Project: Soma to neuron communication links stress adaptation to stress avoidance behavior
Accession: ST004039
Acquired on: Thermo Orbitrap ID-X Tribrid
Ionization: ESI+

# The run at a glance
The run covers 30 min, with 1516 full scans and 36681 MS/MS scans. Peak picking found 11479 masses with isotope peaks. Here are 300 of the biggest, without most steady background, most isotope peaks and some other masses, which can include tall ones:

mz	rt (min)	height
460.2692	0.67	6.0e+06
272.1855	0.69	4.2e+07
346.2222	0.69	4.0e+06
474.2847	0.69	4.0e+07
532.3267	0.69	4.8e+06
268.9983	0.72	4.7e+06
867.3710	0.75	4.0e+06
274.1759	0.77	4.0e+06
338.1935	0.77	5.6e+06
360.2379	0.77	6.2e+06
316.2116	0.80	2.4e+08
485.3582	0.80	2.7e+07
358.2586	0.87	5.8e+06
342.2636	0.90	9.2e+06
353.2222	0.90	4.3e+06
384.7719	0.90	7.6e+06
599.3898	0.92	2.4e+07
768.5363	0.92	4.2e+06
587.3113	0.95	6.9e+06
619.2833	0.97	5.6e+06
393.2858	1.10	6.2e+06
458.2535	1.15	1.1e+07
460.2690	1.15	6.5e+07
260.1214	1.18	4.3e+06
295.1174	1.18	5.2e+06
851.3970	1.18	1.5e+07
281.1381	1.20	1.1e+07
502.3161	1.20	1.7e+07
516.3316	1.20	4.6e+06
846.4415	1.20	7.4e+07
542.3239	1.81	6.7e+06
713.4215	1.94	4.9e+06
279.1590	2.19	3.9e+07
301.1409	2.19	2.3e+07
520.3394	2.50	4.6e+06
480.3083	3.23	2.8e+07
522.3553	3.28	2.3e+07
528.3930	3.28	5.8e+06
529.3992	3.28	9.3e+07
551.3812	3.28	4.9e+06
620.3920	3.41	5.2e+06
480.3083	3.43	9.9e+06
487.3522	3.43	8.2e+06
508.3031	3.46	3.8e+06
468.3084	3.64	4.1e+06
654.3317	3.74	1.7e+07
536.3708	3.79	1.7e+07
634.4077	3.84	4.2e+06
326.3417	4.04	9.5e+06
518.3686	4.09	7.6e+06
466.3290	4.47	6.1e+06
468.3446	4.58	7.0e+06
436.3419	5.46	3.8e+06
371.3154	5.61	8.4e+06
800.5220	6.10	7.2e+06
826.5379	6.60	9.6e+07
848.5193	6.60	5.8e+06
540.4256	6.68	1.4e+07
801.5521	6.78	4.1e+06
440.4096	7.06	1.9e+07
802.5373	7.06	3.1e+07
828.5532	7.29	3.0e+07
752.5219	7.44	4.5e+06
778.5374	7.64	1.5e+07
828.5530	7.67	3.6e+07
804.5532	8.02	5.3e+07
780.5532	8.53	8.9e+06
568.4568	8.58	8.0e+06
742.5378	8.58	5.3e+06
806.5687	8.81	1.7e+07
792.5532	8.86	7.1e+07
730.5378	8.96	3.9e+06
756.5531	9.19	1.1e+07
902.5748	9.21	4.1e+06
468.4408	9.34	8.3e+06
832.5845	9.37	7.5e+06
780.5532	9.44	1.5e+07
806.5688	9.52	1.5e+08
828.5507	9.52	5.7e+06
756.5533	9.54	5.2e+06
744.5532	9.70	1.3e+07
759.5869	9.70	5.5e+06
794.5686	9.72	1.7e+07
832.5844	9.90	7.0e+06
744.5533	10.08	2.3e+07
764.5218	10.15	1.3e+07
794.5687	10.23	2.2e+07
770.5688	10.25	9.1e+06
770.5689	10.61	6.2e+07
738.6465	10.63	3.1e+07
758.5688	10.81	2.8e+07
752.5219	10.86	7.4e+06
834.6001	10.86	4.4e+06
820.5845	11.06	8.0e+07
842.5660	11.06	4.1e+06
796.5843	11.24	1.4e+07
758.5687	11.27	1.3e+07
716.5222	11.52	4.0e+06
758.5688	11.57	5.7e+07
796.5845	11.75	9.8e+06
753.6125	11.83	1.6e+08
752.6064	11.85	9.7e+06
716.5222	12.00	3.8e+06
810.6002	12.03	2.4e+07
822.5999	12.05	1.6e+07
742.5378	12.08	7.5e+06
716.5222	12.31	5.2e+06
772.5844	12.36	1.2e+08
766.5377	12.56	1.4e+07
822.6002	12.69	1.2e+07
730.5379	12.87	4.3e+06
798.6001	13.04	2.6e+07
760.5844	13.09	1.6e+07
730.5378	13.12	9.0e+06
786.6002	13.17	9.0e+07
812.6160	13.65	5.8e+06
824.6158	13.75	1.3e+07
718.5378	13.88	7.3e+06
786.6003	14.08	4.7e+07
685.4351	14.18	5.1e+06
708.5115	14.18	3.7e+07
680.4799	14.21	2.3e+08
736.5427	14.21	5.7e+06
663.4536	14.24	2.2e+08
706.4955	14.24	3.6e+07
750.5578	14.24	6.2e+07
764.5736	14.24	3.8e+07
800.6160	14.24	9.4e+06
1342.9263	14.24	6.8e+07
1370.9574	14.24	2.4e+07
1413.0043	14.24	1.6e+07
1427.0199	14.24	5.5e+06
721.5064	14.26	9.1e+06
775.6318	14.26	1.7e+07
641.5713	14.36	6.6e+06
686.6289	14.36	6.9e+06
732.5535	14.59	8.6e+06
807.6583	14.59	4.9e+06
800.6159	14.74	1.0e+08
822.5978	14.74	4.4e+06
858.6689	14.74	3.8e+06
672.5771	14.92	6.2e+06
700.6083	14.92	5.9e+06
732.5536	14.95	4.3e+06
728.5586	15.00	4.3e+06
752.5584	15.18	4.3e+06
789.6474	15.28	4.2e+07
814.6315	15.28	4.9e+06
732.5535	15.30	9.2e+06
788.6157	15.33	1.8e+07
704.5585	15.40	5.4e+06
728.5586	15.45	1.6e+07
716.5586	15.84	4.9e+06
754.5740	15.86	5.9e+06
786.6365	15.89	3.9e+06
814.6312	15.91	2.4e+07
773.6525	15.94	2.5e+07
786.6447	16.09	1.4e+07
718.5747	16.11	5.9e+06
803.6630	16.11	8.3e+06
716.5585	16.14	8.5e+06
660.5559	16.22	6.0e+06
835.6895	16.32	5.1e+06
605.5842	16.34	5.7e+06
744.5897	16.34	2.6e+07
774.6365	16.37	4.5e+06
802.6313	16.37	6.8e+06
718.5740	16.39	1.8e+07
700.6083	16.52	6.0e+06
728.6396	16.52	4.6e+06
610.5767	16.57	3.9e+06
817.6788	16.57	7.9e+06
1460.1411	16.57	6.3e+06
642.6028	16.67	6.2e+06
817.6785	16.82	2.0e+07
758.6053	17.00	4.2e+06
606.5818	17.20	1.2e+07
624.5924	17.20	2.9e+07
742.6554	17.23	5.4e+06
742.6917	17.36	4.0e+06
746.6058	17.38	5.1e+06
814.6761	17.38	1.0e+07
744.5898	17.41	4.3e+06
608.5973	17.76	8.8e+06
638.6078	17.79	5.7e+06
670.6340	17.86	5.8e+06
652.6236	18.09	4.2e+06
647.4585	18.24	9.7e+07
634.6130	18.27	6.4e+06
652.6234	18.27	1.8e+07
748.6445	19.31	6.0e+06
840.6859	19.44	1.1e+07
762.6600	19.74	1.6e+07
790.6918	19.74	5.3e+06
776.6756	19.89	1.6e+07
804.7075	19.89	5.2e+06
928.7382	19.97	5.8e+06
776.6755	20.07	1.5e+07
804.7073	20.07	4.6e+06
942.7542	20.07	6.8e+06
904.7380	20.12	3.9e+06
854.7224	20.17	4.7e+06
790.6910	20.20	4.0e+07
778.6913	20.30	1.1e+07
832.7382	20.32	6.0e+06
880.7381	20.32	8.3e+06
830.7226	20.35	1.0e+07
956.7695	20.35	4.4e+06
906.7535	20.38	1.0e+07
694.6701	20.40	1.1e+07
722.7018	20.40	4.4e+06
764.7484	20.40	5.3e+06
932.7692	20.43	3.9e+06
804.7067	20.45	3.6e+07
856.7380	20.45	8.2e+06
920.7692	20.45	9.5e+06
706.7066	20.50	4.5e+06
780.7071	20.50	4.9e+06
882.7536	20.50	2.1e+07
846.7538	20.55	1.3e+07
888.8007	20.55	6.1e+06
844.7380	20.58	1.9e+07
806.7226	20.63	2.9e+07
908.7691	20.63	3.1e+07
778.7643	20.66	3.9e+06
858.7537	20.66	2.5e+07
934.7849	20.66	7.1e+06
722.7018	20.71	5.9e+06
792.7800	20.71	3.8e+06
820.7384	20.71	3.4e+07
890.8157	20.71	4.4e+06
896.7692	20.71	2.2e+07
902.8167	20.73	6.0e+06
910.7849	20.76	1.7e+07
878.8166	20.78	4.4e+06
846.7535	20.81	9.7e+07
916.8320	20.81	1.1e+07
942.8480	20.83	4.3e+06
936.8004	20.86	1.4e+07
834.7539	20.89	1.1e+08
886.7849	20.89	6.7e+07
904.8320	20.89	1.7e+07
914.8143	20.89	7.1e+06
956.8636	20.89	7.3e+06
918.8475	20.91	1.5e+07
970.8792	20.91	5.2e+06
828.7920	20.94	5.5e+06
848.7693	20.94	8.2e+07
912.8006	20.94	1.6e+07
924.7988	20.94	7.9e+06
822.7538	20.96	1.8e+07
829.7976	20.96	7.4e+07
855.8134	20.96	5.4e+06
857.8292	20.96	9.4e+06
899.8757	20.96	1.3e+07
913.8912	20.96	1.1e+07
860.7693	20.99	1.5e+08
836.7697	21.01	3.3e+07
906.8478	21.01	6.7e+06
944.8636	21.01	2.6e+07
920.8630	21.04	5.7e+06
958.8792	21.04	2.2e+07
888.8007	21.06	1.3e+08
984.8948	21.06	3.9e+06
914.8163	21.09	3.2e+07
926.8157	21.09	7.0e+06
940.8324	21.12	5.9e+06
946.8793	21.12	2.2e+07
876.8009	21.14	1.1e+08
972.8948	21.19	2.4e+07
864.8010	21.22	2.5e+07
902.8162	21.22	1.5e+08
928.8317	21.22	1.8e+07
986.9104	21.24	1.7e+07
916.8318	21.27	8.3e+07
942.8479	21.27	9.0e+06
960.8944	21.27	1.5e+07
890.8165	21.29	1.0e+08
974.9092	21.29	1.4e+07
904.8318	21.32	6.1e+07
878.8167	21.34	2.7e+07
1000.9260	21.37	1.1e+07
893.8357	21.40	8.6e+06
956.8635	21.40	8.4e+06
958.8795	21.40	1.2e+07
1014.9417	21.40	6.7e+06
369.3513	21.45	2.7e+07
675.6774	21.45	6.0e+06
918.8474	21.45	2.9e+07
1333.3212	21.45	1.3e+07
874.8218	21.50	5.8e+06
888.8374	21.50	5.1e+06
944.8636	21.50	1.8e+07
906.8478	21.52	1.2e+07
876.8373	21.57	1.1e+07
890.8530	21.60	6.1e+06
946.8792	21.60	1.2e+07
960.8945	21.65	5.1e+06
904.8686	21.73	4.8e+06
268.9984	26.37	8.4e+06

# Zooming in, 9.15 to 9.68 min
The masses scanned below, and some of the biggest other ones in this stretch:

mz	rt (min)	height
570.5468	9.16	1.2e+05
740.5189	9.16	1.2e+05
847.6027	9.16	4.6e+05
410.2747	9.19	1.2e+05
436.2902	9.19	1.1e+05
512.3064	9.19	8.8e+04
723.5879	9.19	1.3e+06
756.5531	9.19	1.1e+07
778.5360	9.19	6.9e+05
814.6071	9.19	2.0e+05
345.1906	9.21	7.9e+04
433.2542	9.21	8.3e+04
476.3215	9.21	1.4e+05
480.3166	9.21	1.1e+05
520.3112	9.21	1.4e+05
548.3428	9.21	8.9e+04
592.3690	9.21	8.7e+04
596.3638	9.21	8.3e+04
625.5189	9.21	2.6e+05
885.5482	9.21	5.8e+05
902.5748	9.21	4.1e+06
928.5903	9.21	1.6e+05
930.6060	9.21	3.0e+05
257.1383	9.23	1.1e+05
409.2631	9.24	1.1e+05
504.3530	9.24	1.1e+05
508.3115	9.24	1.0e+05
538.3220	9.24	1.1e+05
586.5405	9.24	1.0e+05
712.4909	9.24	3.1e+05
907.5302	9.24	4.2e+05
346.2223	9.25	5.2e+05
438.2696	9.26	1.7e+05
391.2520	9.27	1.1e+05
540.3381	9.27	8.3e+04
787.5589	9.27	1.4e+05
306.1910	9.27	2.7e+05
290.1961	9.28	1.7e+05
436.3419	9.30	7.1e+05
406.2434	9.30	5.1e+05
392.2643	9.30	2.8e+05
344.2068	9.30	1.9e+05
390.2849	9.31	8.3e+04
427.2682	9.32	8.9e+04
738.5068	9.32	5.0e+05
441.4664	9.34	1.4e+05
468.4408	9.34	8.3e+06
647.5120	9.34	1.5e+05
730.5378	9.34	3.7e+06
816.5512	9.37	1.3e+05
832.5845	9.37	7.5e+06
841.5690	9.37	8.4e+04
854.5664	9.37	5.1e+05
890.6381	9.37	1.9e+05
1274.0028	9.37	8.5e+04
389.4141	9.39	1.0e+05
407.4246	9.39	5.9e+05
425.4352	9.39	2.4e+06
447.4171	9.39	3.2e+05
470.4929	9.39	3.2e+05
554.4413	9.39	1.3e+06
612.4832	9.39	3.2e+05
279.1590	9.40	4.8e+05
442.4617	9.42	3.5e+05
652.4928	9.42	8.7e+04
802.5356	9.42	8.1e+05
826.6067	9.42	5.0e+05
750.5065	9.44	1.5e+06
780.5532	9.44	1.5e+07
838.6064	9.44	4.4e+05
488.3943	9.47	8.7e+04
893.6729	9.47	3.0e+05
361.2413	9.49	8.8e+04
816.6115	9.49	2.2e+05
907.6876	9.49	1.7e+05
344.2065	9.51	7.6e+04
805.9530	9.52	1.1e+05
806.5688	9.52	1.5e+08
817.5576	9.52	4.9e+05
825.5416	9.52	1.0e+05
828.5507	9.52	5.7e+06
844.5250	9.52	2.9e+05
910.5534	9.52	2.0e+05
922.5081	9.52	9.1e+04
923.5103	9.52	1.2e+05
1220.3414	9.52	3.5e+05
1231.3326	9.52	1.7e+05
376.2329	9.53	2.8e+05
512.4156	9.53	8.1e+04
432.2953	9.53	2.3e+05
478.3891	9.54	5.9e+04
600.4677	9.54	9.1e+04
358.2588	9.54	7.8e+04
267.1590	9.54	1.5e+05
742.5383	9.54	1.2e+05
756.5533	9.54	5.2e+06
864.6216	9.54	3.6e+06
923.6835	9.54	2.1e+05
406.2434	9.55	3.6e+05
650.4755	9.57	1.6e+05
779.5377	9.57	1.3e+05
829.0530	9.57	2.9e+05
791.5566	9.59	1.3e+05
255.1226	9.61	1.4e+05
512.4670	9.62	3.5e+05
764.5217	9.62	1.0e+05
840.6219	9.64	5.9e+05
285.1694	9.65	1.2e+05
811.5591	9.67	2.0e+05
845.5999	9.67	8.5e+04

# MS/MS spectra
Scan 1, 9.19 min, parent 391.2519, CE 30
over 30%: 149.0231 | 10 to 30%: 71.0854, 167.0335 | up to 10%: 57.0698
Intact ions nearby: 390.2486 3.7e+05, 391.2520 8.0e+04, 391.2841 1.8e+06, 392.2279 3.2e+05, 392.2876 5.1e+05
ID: Small ions: 71.0854 C5H11+, 57.0698 C4H9+. The spectrum may be mixed.

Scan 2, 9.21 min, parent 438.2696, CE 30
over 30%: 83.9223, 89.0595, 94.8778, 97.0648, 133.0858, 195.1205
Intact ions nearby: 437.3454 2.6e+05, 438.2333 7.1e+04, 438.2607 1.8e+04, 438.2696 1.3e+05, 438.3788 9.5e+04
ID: Ion formula probably C20H40NO9+. The call may need more than this one scan. The spectrum may be mixed.
Assigned peaks:
- m/z 89.0595 C4H9O2+
- m/z 97.0648 C6H9O+
- m/z 133.0858 C6H13O3+

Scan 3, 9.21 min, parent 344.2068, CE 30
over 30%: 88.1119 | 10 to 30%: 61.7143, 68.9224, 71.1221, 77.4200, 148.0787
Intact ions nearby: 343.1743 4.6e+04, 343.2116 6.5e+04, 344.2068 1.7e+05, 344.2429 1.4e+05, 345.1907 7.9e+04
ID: Ion formula probably C17H30NO6+. Another ion of the same compound would help confirm this. Much of the strong signal is not assigned to this ion. The spectrum may be mixed.

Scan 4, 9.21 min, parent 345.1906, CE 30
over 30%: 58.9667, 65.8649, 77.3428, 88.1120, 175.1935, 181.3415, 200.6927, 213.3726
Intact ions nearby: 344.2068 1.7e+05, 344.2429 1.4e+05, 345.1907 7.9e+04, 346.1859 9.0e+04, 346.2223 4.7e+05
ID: Ion formula probably C17H29O7+. Another ion of the same compound would help confirm this. Much of the strong signal is not assigned to this ion. The spectrum may be mixed.

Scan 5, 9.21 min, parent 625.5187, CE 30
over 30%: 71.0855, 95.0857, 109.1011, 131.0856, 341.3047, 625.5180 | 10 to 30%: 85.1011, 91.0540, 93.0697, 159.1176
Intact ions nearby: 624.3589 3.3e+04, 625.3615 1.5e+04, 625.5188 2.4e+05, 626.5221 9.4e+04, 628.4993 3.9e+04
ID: Ion formula probably C41H69O4+.
Assigned peaks:
- m/z 71.0855 C5H11+
- m/z 85.1011 C6H13+
- m/z 91.0540 C7H7+
- m/z 93.0697 C7H9+
- m/z 95.0857 C7H11+
- m/z 109.1011 C8H13+
- m/z 131.0856 C10H11+
- m/z 341.3047 C21H41O3+
- m/z 625.5180 C41H69O4+ precursor

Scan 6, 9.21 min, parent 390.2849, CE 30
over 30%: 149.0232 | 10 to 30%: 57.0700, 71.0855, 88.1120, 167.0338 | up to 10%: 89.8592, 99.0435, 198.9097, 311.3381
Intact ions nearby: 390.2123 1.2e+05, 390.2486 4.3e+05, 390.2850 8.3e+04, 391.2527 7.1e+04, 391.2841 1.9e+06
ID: Ion formula probably C20H40NO6+. Another ion of the same compound would help confirm this. The spectrum may be mixed.
Assigned peaks:
- m/z 57.0700 C4H9+
- m/z 71.0855 C5H11+
- m/z 88.1120 C5H14N+
- m/z 99.0435 C5H7O2+
- m/z 149.0232 C8H5O3+
- m/z 167.0338 C8H7O4+

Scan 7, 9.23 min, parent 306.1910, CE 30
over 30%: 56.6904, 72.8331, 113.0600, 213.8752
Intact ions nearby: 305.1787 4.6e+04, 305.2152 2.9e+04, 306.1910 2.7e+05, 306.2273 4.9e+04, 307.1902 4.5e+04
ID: Ion formula probably C14H28NO6+. This scan alone may not settle the call. Much of the strong signal is not assigned to this ion.

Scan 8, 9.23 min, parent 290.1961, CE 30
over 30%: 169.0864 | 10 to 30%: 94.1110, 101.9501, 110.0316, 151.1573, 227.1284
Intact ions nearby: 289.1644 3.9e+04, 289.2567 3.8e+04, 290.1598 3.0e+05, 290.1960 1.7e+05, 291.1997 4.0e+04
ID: Ion formula probably C14H28NO5+. This scan alone may not settle the call. Much of the strong signal is not assigned to this ion. The spectrum may be mixed.

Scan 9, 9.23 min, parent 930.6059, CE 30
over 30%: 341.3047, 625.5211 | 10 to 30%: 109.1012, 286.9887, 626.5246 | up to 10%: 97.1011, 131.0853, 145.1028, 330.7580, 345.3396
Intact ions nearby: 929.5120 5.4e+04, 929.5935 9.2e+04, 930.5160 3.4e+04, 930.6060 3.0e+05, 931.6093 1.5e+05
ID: Ion formula probably C49H89NO13P+.

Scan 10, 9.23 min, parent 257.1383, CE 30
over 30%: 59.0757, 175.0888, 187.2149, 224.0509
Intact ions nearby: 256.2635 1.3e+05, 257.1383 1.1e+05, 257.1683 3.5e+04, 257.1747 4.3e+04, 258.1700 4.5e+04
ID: Ion formula probably C13H21O5+. Another ion of the same compound would help confirm this.

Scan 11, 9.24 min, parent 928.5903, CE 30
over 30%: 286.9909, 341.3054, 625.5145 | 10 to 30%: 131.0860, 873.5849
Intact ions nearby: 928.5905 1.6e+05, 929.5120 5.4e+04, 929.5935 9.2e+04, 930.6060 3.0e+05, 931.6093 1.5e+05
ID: Ion formula probably C49H87NO13P+.
Assigned peaks:
- m/z 131.0860 C10H11+
- m/z 286.9909 C9H5NO10+•
- m/z 341.3054 C21H41O3+
- m/z 625.5145 C34H74O7P+
- m/z 873.5849 C47H86O12P+ (loss of C2HNO)

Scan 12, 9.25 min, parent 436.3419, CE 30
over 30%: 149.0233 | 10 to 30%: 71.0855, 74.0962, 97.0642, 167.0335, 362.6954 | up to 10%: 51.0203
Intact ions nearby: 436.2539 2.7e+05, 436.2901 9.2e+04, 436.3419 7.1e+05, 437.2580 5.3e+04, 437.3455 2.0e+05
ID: Likely formula C26H42O4 ([M+NH4]+, ion C26H46NO4+). Class: Benzene and substituted derivatives.
Assigned peaks:
- m/z 71.0855 C5H11+
- m/z 97.0642 C6H9O+
- m/z 149.0233 C8H5O3+
- m/z 167.0335 C8H7O4+
Structure candidates for C26H42O4 [M+NH4]+, most likely first:
- Dinonyl phthalate, CCCCCCCCCOC(=O)c1ccccc1C(=O)OCCCCCCCCC 0.11
- Octyl decyl phthalate, CCCCCCCCCCOC(=O)c1ccccc1C(=O)OCCCCCCCC 0.05
- 1-O-heptyl 2-O-undecyl benzene-1,2-dicarboxylate, CCCCCCCCCCCOC(=O)c1ccccc1C(=O)OCCCCCCC 0.04
- bis(2-ethylheptyl) benzene-1,2-dicarboxylate, CCCCCC(CC)COC(=O)c1ccccc1C(=O)OCC(CC)CCCCC 0.03
- other 0.77

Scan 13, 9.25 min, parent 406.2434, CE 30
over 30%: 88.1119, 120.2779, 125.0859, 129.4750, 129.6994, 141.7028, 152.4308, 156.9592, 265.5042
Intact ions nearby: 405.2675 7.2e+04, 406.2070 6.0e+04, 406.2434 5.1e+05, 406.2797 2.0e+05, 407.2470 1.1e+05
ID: Ion formula probably C19H36NO8+. This scan alone may not settle the call. Much of the strong signal is not assigned to this ion.

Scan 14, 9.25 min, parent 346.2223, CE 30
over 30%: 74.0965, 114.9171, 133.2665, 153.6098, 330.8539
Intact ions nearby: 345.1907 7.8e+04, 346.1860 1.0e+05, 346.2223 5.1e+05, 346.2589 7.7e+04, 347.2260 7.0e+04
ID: Ion formula probably C17H32NO6+. This scan alone may not settle the call. Much of the strong signal is not assigned to this ion.

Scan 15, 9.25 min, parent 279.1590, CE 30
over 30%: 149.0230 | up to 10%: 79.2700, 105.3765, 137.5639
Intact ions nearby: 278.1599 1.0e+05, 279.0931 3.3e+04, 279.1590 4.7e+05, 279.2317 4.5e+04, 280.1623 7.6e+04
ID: Ion formula C16H23O4+; adduct and structure open. Class: Benzene and substituted derivatives. This scan alone may not settle the call.
Assigned peaks:
- m/z 149.0230 C8H5O3+
Structure candidates for C16H22O4 [M+H]+, most likely first:
- Dibutyl phthalate, CCCCOC(=O)c1ccccc1C(=O)OCCCC 0.29
- Diisobutyl phthalate, CC(C)COC(=O)c1ccccc1C(=O)OCC(C)C 0.08
- Octyl hydrogen phthalate, CCCCCCCCOC(=O)c1ccccc1C(=O)O 0.06
- other 0.57

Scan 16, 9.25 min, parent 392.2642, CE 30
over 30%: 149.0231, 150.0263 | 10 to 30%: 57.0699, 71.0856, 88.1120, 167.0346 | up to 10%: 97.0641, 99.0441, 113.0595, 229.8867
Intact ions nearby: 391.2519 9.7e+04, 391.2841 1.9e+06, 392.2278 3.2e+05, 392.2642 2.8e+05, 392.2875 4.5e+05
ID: Ion formula probably C19H38NO7+. Another ion of the same compound would help confirm this. The spectrum may be mixed.
Assigned peaks:
- m/z 57.0699 C4H9+
- m/z 71.0856 C5H11+
- m/z 88.1120 C5H14N+
- m/z 97.0641 C6H9O+
- m/z 99.0441 C5H7O2+
- m/z 113.0595 C6H9O2+
- m/z 149.0231 C8H5O3+
- m/z 167.0346 C8H7O4+

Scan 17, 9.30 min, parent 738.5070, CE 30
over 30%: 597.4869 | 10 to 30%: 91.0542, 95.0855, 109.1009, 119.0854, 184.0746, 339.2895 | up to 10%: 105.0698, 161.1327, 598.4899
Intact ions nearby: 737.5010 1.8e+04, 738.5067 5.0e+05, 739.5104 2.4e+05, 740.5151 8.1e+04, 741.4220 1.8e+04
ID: Ion formula C41H73NO8P+; adduct and structure open. Class: Glycerophospholipids.
Assigned peaks:
- m/z 91.0542 C7H7+
- m/z 95.0855 C7H11+
- m/z 105.0698 C8H9+
- m/z 109.1009 C8H13+
- m/z 119.0854 C9H11+
- m/z 161.1327 C12H17+
- m/z 339.2895 C21H39O3+
- m/z 597.4869 C39H65O4+

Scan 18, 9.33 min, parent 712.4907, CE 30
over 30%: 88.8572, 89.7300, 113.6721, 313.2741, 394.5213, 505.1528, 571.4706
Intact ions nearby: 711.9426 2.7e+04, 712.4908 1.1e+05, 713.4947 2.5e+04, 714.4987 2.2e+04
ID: Ion formula probably C39H71NO8P+.

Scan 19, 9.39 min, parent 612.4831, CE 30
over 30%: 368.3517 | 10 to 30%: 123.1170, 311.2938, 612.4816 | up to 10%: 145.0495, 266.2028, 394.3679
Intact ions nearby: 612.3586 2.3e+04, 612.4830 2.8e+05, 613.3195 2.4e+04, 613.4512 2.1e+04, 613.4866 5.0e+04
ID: Level 4: C35H66NO7+.
Assigned peaks:
- m/z 123.1170 C9H15+
- m/z 145.0495 C6H9O4+
- m/z 311.2938 C20H39O2+
- m/z 368.3517 C23H46NO2+
- m/z 394.3679 C25H48NO2+
- m/z 612.4816 C35H66NO7+ precursor

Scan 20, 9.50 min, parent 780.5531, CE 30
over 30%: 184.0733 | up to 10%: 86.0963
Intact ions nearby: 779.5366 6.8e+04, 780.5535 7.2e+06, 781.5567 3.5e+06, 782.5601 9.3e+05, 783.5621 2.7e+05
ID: Likely formula C44H78NO8P ([M+H]+, ion C44H79NO8P+). Class: Glycerophospholipids.
Assigned peaks:
- m/z 184.0733 C5H15NO4P+

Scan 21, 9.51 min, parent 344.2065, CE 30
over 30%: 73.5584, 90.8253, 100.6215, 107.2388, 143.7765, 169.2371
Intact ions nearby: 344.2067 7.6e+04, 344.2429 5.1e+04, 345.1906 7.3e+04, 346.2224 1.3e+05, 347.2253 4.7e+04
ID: Ion formula C17H30NO6+; adduct and structure open. Another ion of the same compound would help confirm this. Much of the strong signal is not assigned to this ion.

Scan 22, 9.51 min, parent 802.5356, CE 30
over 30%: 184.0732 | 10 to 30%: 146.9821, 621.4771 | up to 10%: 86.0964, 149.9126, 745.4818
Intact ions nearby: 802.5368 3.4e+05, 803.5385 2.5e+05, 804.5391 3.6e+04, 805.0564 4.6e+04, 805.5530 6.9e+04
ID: Comes out with scan 20, and together they fit one molecule, C44H78NO8P, as [M+H]+ there and [M+Na]+ here. That would make the ion C44H78NNaO8P+.
Assigned peaks:
- m/z 86.0964 C5H12N+
- m/z 146.9821 C2H5NaO4P+

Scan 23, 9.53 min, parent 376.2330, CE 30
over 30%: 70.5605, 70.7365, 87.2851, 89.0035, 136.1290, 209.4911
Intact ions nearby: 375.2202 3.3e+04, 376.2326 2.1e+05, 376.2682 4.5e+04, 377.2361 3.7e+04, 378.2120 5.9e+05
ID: Ion formula probably C18H34NO7+. This scan alone may not settle the call. Much of the strong signal is not assigned to this ion.

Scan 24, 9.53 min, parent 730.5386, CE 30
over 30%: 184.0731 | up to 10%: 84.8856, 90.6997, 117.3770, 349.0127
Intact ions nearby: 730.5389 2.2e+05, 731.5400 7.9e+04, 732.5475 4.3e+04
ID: Likely formula C40H76NO8P ([M+H]+, ion C40H77NO8P+). Class: Glycerophospholipids.
Assigned peaks:
- m/z 184.0731 C5H15NO4P+

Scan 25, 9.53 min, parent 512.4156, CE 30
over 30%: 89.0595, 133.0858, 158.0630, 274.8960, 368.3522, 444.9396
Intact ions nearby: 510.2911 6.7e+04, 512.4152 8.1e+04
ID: Ion formula probably C26H58NO8+. This scan alone may not settle the call.
Assigned peaks:
- m/z 89.0595 C4H9O2+
- m/z 133.0858 C6H13O3+
- m/z 368.3522 C23H46NO2+

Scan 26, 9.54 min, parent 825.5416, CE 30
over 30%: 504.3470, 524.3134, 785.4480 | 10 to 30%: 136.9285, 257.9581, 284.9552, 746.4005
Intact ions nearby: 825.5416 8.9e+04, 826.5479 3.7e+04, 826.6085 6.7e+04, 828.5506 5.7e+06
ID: Ion formula probably C47H79NaO8P+. Another ion of the same compound would help confirm this.

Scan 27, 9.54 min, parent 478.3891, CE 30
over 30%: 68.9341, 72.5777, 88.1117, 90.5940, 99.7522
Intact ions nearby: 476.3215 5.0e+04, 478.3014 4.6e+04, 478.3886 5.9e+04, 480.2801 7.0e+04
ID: Ion formula probably C29H52NO4+. This scan alone may not settle the call. Much of the strong signal is not assigned to this ion.

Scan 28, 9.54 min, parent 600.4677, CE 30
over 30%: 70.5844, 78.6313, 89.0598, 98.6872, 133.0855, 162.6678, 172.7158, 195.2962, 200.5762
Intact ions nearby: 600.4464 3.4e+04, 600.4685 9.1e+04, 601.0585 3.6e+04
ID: [M+NH4]+ of C30H62O10: Polidocanol, CCCCCCCCCCCCOCCOCCOCCOCCOCCOCCOCCOCCOCCO, or an isomer much like it. Much of the strong signal is not assigned to this ion.

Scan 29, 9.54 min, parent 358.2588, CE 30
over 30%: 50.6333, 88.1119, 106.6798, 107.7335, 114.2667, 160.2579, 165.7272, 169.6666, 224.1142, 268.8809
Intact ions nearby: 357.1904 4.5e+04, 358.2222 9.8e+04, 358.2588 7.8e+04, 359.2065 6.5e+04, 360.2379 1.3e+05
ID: Ion formula probably C19H36NO5+. This scan alone may not settle the call. Much of the strong signal is not assigned to this ion. The spectrum may be mixed.

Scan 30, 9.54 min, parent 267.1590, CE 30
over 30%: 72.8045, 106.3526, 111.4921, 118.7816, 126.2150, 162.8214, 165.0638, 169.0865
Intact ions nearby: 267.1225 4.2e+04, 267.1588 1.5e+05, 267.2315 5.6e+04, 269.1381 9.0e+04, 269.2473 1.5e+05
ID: Ion formula probably C15H23O4+. Much of the strong signal is not assigned to this ion.

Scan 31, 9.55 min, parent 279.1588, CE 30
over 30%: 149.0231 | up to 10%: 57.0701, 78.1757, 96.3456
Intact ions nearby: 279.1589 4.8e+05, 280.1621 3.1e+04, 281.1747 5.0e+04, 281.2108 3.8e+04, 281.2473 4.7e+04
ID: Likely formula C16H22O4 ([M+H]+, ion C16H23O4+). Class: Benzene and substituted derivatives. This scan alone may not settle the call.
Assigned peaks:
- m/z 149.0231 C8H5O3+

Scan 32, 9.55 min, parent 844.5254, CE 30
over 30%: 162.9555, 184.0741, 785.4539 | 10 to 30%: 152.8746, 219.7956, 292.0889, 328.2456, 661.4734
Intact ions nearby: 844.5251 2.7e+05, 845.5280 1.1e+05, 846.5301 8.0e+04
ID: Likely the lipid PC 38:6 (C46H80NO8P, [M+K]+). Another ion of the same compound would help confirm this.
Assigned peaks:
- m/z 162.9555 C2H5KO4P+

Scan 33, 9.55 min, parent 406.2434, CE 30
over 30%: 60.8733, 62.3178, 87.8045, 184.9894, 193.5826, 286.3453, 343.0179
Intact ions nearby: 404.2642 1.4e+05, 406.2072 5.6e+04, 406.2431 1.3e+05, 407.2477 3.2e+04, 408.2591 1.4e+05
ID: Ion formula probably C19H36NO8+. This scan alone may not settle the call. Much of the strong signal is not assigned to this ion.

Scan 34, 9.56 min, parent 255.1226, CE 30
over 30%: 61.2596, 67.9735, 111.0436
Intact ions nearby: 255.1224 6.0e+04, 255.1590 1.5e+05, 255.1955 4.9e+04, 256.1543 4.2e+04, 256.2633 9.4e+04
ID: Ion formula probably C13H19O5+. Another ion of the same compound would help confirm this. Much of the strong signal is not assigned to this ion. The spectrum may be mixed.

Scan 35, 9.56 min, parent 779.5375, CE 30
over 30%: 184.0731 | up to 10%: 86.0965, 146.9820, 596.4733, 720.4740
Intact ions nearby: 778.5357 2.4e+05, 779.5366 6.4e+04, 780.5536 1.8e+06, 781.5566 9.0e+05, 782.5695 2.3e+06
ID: Ion formula probably C42H78NNaO8P+. What was isolated is the M+1 isotope of that ion.

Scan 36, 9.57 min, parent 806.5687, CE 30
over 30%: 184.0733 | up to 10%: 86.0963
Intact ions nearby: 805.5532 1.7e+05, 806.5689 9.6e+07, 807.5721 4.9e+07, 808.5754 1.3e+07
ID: Appears at about the same time as scan 32, and the two masses fit one molecule, C46H80NO8P, as [M+K]+ there and [M+H]+ here. [M+H]+ of PC 38:6, C46H80NO8P.
Assigned peaks:
- m/z 184.0733 C5H15NO4P+

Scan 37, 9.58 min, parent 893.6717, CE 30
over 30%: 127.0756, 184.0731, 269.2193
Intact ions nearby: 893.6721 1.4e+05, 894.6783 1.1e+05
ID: Ion formula probably C51H94N2O8P+.
Assigned peaks:
- m/z 127.0756 C7H11O2+
- m/z 184.0731 C5H15NO4P+

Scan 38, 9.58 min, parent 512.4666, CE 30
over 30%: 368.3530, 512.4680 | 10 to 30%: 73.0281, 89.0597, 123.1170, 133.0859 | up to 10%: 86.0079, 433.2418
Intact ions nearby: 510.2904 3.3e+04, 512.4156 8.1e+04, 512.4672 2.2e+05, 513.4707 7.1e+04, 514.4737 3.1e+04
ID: Ion formula probably C31H62NO4+.

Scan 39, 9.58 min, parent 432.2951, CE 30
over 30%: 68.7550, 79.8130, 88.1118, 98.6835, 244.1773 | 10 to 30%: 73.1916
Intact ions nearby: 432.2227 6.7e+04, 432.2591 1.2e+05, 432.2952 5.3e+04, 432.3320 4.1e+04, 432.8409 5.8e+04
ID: Ion formula probably C22H42NO7+. This scan alone may not settle the call. The spectrum may be mixed.

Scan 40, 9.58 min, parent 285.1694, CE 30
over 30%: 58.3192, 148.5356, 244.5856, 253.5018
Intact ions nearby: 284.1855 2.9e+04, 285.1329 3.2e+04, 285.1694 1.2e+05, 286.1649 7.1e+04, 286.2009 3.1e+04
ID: Ion formula probably C15H25O5+. Another ion of the same compound would help confirm this. Much of the strong signal is not assigned to this ion.

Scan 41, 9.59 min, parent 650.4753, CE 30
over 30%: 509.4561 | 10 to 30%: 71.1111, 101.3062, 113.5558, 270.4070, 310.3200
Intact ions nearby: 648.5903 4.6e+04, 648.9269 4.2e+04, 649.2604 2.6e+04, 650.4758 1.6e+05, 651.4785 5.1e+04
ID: Ion formula probably C34H69NO8P+. Class: Glycerophospholipids. This scan alone may not settle the call.
Assigned peaks:
- m/z 509.4561 C32H61O4+

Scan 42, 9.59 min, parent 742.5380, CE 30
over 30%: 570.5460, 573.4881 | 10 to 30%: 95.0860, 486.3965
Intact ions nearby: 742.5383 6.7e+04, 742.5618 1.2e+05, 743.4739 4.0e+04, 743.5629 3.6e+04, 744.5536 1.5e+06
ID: Ion formula probably C41H77NO8P+. Class: Glycerophospholipids. The spectrum may be mixed.
Assigned peaks:
- m/z 95.0860 C7H11+
- m/z 570.5460 C35H72NO4+
- m/z 573.4881 C37H65O4+

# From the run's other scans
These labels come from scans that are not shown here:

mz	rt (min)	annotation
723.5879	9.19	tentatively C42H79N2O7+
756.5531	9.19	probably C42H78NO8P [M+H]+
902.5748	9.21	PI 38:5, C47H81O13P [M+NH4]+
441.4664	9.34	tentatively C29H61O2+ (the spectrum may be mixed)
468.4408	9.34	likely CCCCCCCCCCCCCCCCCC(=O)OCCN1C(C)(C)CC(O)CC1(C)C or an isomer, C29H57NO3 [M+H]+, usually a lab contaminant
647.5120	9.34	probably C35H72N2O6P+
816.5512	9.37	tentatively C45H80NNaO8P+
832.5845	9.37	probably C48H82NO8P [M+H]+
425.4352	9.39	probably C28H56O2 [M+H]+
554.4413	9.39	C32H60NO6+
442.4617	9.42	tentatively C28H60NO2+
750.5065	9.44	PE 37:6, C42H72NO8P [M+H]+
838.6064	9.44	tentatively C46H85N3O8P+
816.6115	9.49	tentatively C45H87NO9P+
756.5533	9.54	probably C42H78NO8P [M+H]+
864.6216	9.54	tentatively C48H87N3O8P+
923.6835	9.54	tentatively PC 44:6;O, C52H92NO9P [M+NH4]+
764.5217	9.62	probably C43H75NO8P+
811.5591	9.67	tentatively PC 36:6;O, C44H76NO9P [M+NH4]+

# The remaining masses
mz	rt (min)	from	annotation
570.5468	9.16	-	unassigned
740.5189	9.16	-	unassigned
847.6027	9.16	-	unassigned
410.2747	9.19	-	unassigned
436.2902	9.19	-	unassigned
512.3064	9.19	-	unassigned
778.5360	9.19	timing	probably [M+Na]+ of the molecule that gives 756.5531 (C42H78NO8P)
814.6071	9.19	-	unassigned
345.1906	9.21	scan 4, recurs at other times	tentatively C17H29O7+ (the spectrum may be mixed) (perhaps background, or a peak's tail)
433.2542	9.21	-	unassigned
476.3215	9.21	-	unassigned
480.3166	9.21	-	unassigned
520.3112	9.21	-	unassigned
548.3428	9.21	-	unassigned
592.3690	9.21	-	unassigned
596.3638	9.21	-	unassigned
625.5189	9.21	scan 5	tentatively C41H69O4+
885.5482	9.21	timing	probably [M+H]+ of the molecule that gives 902.5748 (PI 38:5)
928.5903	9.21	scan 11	tentatively C49H87NO13P+
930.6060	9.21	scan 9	tentatively C49H89NO13P+
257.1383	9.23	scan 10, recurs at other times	tentatively C13H21O5+ (perhaps background, or a peak's tail)
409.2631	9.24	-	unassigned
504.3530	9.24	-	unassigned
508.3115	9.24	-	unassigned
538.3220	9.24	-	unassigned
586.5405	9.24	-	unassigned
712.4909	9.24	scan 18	tentatively C39H71NO8P+
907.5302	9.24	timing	probably [M+Na]+ of the molecule that gives 902.5748 (PI 38:5)
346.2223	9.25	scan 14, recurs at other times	tentatively C17H32NO6+ (the spectrum may be mixed) (perhaps background, or a peak's tail)
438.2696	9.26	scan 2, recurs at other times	tentatively C20H40NO9+ (the spectrum may be mixed) (perhaps background, or a peak's tail)
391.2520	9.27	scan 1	unassigned
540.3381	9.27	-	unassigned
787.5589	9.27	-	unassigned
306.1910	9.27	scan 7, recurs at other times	tentatively C14H28NO6+ (the spectrum may be mixed) (perhaps background, or a peak's tail)
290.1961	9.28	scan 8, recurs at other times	tentatively C14H28NO5+ (the spectrum may be mixed) (perhaps background, or a peak's tail)
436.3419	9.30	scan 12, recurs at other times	probably C26H42O4 [M+NH4]+ (perhaps background, or a peak's tail)
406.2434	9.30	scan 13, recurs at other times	tentatively C19H36NO8+ (the spectrum may be mixed) (perhaps background, or a peak's tail)
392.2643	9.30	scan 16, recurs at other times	tentatively C19H38NO7+ (the spectrum may be mixed) (perhaps background, or a peak's tail)
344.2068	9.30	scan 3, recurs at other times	tentatively C17H30NO6+ (the spectrum may be mixed) (perhaps background, or a peak's tail)
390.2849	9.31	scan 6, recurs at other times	tentatively C20H40NO6+ (the spectrum may be mixed) (perhaps background, or a peak's tail)
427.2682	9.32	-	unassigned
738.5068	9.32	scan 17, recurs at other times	C41H73NO8P+ (perhaps background, or a peak's tail)
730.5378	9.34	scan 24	probably C40H76NO8P [M+H]+
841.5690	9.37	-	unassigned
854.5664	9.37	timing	probably [M+Na]+ of the molecule that gives 832.5845 (C48H82NO8P)
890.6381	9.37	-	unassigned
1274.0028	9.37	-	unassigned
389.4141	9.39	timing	probably [M+H-2H2O]+ of the molecule that gives 425.4352 (C28H56O2)
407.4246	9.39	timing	probably [M+H-H2O]+ of the molecule that gives 425.4352 (C28H56O2)
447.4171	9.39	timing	probably [M+Na]+ of the molecule that gives 425.4352 (C28H56O2)
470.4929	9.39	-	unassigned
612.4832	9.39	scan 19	C35H66NO7+
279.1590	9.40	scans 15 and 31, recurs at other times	probably C16H22O4 [M+H]+ (perhaps background, or a peak's tail)
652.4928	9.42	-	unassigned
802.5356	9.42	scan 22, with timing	probably [M+Na]+ of the molecule that gives 780.5532 (C44H78NO8P)
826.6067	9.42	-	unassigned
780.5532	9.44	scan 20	probably C44H78NO8P [M+H]+
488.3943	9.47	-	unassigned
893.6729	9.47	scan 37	tentatively C51H94N2O8P+
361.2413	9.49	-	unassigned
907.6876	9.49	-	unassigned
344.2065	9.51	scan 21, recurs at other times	probably C17H30NO6+ (the spectrum may be mixed) (perhaps background, or a peak's tail)
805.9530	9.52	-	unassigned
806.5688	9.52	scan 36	PC 38:6, C46H80NO8P [M+H]+
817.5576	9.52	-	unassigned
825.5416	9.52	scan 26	tentatively C47H79NaO8P+
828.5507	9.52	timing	probably [M+Na]+ of the molecule that gives 806.5688 (PC 38:6)
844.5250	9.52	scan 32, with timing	probably [M+K]+ of the molecule that gives 806.5688 (PC 38:6)
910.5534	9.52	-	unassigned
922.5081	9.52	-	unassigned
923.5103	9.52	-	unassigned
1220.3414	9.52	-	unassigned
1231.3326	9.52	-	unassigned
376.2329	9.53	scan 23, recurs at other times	tentatively C18H34NO7+ (the spectrum may be mixed) (perhaps background, or a peak's tail)
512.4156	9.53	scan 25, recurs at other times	tentatively C26H58NO8+ (perhaps background, or a peak's tail)
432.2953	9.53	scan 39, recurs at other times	tentatively C22H42NO7+ (the spectrum may be mixed) (perhaps background, or a peak's tail)
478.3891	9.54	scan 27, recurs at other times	tentatively C29H52NO4+ (the spectrum may be mixed) (perhaps background, or a peak's tail)
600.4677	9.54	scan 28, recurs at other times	likely Polidocanol or an isomer, C30H62O10 [M+NH4]+ (the spectrum may be mixed), usually a lab contaminant (perhaps background, or a peak's tail)
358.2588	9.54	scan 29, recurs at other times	tentatively C19H36NO5+ (the spectrum may be mixed) (perhaps background, or a peak's tail)
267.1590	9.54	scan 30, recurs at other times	tentatively C15H23O4+ (the spectrum may be mixed) (perhaps background, or a peak's tail)
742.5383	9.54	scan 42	tentatively C41H77NO8P+ (the spectrum may be mixed)
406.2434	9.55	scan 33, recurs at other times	tentatively C19H36NO8+ (the spectrum may be mixed) (perhaps background, or a peak's tail)
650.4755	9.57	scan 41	tentatively C34H69NO8P+
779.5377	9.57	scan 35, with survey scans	probably an isotope peak of 778.5348
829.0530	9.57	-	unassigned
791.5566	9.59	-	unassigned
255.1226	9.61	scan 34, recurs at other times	tentatively C13H19O5+ (the spectrum may be mixed) (perhaps background, or a peak's tail)
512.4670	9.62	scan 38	tentatively C31H62NO4+
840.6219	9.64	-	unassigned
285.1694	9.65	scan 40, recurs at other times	tentatively C15H25O5+ (the spectrum may be mixed) (perhaps background, or a peak's tail)
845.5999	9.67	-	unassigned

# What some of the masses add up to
- At 9.19 min, 2 masses probably come from one molecule, C42H78NO8P: 756.5531 [M+H]+ and 778.5360 [M+Na]+.
- At 9.21 min, 3 masses probably come from one molecule, PI 38:5 (C47H81O13P): 902.5748 [M+NH4]+, 885.5482 [M+H]+ and 907.5302 [M+Na]+.
- At 9.37 min, 2 masses probably come from one molecule, C48H82NO8P: 832.5845 [M+H]+ and 854.5664 [M+Na]+.
- At 9.39 min, 4 masses probably come from one molecule, C28H56O2: 425.4352 [M+H]+, 447.4171 [M+Na]+, 407.4246 [M+H-H2O]+ and 389.4141 [M+H-2H2O]+.
- At 9.44 min, 2 masses probably come from one molecule, C44H78NO8P: 780.5532 [M+H]+ and 802.5356 [M+Na]+.
- At 9.52 min, 3 masses probably come from one molecule, PC 38:6 (C46H80NO8P): 806.5688 [M+H]+, 828.5507 [M+Na]+ and 844.5250 [M+K]+.